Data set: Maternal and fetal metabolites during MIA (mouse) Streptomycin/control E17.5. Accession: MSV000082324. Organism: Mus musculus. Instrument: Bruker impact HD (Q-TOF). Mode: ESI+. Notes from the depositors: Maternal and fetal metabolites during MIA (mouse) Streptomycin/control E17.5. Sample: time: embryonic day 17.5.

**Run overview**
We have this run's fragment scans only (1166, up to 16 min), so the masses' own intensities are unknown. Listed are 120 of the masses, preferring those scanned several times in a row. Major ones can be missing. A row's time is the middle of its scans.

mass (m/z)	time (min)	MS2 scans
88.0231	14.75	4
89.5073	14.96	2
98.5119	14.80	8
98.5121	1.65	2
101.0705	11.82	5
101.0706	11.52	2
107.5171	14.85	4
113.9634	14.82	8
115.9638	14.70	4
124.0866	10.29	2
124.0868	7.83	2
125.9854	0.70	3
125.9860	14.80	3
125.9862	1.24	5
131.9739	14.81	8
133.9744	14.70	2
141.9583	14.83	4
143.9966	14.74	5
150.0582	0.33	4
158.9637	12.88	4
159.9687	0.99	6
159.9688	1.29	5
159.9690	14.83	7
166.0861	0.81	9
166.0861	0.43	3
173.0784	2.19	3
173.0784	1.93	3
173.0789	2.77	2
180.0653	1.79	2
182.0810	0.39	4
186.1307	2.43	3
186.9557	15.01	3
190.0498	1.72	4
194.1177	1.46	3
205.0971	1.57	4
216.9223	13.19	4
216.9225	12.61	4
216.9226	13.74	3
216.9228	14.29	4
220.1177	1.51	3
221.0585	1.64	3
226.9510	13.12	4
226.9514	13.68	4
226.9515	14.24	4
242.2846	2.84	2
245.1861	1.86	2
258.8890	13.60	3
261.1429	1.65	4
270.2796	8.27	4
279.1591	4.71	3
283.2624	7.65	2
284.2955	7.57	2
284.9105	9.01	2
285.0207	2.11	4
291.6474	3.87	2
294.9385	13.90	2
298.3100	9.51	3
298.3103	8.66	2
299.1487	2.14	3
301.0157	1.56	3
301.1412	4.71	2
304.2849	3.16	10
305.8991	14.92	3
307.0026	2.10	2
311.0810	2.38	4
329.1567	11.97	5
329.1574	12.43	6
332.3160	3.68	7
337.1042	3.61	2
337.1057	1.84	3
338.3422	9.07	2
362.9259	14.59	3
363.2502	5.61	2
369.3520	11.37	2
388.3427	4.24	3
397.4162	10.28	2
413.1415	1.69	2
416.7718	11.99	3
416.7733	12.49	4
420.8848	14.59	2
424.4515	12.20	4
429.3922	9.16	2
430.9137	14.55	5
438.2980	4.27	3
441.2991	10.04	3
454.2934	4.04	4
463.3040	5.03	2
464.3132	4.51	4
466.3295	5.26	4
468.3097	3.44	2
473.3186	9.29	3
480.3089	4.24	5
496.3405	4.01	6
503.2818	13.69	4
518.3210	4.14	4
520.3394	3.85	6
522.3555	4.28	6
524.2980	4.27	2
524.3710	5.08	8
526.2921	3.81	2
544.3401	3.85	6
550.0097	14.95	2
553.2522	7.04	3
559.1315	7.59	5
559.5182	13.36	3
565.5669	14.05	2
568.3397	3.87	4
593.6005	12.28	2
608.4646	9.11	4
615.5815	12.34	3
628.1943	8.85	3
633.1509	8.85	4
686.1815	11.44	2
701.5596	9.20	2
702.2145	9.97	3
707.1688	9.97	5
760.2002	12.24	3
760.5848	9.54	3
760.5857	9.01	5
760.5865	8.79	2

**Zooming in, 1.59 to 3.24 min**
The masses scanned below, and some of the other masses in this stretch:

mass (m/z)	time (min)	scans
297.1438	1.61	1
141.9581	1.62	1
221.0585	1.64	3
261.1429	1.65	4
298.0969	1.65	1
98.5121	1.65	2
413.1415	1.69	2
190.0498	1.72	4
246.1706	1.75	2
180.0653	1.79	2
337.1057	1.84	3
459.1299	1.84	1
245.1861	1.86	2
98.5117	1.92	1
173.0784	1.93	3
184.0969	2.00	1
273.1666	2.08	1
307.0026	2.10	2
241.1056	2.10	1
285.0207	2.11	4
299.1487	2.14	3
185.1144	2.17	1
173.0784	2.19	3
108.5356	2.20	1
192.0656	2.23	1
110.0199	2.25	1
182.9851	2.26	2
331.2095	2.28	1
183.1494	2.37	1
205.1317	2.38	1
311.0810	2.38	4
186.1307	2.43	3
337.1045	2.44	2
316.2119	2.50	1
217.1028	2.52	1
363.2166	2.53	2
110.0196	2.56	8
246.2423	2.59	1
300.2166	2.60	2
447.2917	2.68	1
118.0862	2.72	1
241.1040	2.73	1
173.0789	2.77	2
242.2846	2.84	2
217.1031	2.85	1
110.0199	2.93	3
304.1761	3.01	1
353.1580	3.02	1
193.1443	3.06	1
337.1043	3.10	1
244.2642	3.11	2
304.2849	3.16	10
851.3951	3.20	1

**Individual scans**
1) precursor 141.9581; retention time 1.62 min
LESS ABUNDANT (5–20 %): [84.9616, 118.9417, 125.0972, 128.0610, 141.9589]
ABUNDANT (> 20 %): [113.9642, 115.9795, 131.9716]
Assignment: Reads as inorganic or metal-containing ion.

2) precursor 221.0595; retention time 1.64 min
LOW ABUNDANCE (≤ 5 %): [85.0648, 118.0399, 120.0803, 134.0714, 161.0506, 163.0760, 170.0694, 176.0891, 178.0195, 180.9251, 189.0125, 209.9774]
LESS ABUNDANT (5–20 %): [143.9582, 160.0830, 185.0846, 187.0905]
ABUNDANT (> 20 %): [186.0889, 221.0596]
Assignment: C10H10ClN4+; most likely C10H9ClN4 as [M+H]+. No structure assigned. A better scan would help confirm this.
Peaks:
- m/z 118.0399 C6H4N3+ (loss of C4H6ClN)
- m/z 120.0803 C8H10N+ (loss of C2ClN3)
- m/z 134.0714 C7H8N3+ (loss of C3H2ClN)
- m/z 221.0596 C10H10ClN4+ (precursor)

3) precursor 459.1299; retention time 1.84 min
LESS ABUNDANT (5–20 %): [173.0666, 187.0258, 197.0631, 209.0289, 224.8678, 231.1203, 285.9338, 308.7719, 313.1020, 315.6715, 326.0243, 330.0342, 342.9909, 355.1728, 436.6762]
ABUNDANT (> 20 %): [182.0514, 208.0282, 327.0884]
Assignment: [M+H]+ of C16H22N6O8S; best candidate, uncertain: CSc1nc(NC(=O)NC(C(=O)O)C(C)O)c2ncn(C3OC(CO)C(O)C3O)c2n1. Class: Purine nucleosides.
Structure candidates for C16H22N6O8S [M+H]+, most likely first:
- CSc1nc(NC(=O)NC(C(=O)O)C(C)O)c2ncn(C3OC(CO)C(O)C3O)c2n1, p=0.50
- other, p=0.50
Peaks:
- m/z 173.0666 C5H9N4O3+
- m/z 326.0243 C15H8N3O4S+
- m/z 327.0884 C11H15N6O4S+ (loss of C5H8O4)
- m/z 355.1728 C14H23N6O5+ (loss of C2O3S)

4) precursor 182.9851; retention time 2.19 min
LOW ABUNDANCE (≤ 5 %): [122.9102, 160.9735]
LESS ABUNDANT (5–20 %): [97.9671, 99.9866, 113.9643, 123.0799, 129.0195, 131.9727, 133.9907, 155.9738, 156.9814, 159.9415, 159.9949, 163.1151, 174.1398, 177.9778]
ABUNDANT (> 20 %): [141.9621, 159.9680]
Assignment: Reads as inorganic or metal-containing ion.

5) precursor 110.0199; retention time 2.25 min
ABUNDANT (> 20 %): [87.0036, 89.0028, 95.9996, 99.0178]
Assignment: Reads as inorganic or metal-containing ion. A better scan would help confirm this.

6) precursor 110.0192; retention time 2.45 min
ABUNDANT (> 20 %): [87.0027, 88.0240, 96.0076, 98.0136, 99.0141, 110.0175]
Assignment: Reads as inorganic or metal-containing ion. A better scan would help confirm this.

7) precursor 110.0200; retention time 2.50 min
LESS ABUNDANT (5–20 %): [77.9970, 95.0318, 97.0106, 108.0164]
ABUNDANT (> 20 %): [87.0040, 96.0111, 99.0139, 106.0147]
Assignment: Reads as inorganic or metal-containing ion. A better scan would help confirm this.

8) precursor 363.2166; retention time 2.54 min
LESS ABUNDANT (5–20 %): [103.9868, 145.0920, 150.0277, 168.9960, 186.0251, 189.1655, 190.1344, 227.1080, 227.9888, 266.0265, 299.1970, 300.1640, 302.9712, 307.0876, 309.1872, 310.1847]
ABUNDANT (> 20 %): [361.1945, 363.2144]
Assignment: Best ion formula, uncertain: C21H31O5+.

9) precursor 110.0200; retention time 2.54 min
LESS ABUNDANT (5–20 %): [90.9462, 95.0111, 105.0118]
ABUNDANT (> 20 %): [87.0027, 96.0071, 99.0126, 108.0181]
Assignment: Reads as inorganic or metal-containing ion. A better scan would help confirm this.

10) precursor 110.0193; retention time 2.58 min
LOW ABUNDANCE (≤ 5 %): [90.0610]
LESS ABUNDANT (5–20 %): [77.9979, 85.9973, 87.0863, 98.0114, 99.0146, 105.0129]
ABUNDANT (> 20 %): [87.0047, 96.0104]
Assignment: Reads as inorganic or metal-containing ion.

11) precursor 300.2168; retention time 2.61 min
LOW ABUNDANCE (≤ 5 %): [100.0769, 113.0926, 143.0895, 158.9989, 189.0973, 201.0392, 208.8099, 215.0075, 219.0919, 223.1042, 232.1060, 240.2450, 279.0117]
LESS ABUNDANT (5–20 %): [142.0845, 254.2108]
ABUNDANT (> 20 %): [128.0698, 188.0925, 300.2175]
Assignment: C16H30NO4+; most likely C16H29NO4 as [M+H]+. No structure assigned. A better scan would help confirm this.
Peaks:
- m/z 100.0769 C5H10NO+
- m/z 128.0698 C6H10NO2+ (loss of C10H20O2)
- m/z 188.0925 C8H14NO4+ (loss of C8H16)
- m/z 254.2108 C15H28NO2+ (loss of CH2O2)
- m/z 300.2175 C16H30NO4+ (precursor)

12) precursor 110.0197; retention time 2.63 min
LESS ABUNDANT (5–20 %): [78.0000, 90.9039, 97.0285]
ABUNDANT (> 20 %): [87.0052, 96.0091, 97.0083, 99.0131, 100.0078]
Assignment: Reads as inorganic or metal-containing ion.

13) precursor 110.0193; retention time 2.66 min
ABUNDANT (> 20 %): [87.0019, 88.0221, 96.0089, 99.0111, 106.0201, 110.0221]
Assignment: Reads as inorganic or metal-containing ion. A better scan would help confirm this.

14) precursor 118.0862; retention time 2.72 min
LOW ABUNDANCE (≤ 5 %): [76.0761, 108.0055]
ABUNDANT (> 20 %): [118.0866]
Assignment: Best ion formula, uncertain: C5H12NO2+. May be an in-source fragment.

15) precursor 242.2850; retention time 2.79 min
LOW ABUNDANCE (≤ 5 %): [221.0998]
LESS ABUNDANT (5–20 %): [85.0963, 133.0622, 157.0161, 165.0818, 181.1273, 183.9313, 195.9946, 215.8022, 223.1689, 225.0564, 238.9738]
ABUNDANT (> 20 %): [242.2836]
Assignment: Best ion formula, uncertain: C16H36N+.

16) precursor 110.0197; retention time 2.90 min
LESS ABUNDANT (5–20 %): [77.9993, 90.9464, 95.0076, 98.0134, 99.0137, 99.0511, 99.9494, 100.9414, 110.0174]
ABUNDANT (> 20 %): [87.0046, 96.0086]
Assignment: Reads as inorganic or metal-containing ion. A better scan would help confirm this.

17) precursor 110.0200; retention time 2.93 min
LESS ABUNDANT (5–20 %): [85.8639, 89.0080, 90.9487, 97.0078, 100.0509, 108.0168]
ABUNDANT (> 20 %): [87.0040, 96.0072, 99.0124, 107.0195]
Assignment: Reads as inorganic or metal-containing ion. A better scan would help confirm this.

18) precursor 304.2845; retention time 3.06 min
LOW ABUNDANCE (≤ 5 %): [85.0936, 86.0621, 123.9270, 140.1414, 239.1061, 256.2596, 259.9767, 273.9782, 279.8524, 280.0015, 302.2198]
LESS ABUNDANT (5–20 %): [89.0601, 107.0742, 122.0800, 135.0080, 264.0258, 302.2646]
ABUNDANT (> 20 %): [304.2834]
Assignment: Best ion formula, uncertain: C17H38NO3+. A better scan would help confirm this.

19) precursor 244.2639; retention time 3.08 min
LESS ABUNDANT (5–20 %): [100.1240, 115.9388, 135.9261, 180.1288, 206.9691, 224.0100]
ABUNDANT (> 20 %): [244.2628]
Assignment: Best ion formula, uncertain: C15H34NO+.

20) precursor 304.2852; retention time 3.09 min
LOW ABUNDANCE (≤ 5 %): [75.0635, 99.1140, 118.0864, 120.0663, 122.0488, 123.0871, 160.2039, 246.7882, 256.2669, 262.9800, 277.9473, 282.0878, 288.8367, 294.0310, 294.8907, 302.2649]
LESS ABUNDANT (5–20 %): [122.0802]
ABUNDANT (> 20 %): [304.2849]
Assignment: Best ion formula, uncertain: C17H38NO3+.
Peaks:
- m/z 118.0864 C5H12NO2+ (loss of C12H26O)
- m/z 120.0663 C4H10NO3+ (loss of C13H28)
- m/z 122.0802 C4H12NO3+ (loss of C13H26)
- m/z 304.2849 C17H38NO3+ (precursor)

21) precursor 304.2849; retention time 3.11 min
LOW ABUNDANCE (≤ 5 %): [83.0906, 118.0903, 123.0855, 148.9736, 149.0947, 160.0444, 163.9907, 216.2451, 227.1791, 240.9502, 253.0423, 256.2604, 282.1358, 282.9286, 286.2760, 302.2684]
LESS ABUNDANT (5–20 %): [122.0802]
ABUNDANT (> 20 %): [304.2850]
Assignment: Best ion formula, uncertain: C17H38NO3+.
Peaks:
- m/z 122.0802 C4H12NO3+ (loss of C13H26)
- m/z 286.2760 C17H36NO2+ (loss of H2O)
- m/z 304.2850 C17H38NO3+ (precursor)

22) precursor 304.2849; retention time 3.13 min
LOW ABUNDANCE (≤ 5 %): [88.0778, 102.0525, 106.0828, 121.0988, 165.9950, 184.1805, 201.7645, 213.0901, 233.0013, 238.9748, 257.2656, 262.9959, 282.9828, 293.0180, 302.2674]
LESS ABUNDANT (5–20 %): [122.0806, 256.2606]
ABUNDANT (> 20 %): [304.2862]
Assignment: Best ion formula, uncertain: C17H38NO3+.

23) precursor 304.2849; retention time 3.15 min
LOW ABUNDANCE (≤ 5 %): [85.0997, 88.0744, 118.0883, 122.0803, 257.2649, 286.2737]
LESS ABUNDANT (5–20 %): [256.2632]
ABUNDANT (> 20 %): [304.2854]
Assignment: Tentatively N,N-bis(2-hydroxyethyl)tridecan-1-amine oxide, CCCCCCCCCCCCC[N+]([O-])(CCO)CCO or a related isomer (C17H37NO3, [M+H]+).
Structure candidates for C17H37NO3 [M+H]+, most likely first:
- N,N-bis(2-hydroxyethyl)tridecan-1-amine oxide, CCCCCCCCCCCCC[N+]([O-])(CCO)CCO, p=0.40
- other, p=0.60
Peaks:
- m/z 122.0803 C4H12NO3+ (loss of C13H26)
- m/z 256.2632 C16H34NO+ (loss of CH4O2)
- m/z 286.2737 C17H36NO2+ (loss of H2O)
- m/z 304.2854 C17H38NO3+ (precursor)

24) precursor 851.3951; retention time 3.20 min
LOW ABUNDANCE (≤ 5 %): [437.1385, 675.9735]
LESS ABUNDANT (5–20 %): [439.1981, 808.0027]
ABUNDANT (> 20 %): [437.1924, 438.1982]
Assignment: Best ion formula, uncertain: C48H60NaO12+.

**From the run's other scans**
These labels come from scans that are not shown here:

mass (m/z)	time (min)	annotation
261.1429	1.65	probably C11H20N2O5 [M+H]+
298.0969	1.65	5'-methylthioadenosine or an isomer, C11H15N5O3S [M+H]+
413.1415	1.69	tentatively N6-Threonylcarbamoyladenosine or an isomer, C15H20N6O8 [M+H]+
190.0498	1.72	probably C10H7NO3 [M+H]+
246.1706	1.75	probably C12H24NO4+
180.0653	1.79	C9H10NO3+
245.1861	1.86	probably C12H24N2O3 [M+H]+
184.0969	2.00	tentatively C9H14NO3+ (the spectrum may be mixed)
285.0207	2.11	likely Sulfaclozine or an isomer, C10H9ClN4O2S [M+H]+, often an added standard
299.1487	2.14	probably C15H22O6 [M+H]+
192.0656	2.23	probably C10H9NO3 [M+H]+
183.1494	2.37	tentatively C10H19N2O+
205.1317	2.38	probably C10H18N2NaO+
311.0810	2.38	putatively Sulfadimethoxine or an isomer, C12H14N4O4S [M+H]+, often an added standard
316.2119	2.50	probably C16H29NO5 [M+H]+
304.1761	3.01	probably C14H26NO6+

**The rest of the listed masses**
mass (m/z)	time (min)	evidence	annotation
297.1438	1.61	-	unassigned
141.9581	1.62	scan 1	probably an inorganic or metal-containing ion
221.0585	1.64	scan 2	probably C10H9ClN4 [M+H]+
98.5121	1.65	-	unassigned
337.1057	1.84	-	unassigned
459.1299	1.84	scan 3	tentatively CSc1nc(NC(=O)NC(C(=O)O)C(C)O)c2ncn(C3OC(CO)C(O)C3O)c2n1, C16H22N6O8S [M+H]+
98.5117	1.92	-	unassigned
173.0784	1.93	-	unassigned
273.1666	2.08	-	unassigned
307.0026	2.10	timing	probably [M+Na]+ of the molecule that gives 285.0207 (likely Sulfaclozine or an isomer), often an added standard
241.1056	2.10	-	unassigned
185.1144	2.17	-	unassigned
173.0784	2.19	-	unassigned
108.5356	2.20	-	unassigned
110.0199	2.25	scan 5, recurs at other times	probably an inorganic or metal-containing ion (perhaps background, or a peak's tail)
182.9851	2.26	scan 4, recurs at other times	probably an inorganic or metal-containing ion (perhaps background, or a peak's tail)
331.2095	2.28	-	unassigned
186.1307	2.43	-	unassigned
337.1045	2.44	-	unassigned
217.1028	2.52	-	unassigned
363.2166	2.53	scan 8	tentatively C21H31O5+
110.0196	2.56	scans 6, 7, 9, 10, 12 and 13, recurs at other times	probably an inorganic or metal-containing ion (perhaps background, or a peak's tail)
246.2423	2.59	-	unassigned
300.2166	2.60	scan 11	probably C16H29NO4 [M+H]+
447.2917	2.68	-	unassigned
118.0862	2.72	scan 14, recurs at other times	tentatively C5H12NO2+ (perhaps background, or a peak's tail)
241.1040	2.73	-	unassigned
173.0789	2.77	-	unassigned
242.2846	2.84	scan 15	tentatively C16H36N+
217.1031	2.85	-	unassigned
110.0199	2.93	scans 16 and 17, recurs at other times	probably an inorganic or metal-containing ion (perhaps background, or a peak's tail)
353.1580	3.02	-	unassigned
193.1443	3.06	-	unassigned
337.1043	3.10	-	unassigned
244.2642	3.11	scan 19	tentatively C15H34NO+
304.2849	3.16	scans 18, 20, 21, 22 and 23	tentatively N,N-bis(2-hydroxyethyl)tridecan-1-amine oxide or an isomer, C17H37NO3 [M+H]+, usually a lab contaminant
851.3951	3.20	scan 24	tentatively C48H60NaO12+

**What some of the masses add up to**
- At 2.11 min, 2 masses probably come from one molecule, likely Sulfaclozine or an isomer (C10H9ClN4O2S), often an added standard: 285.0207 [M+H]+ and 307.0026 [M+Na]+.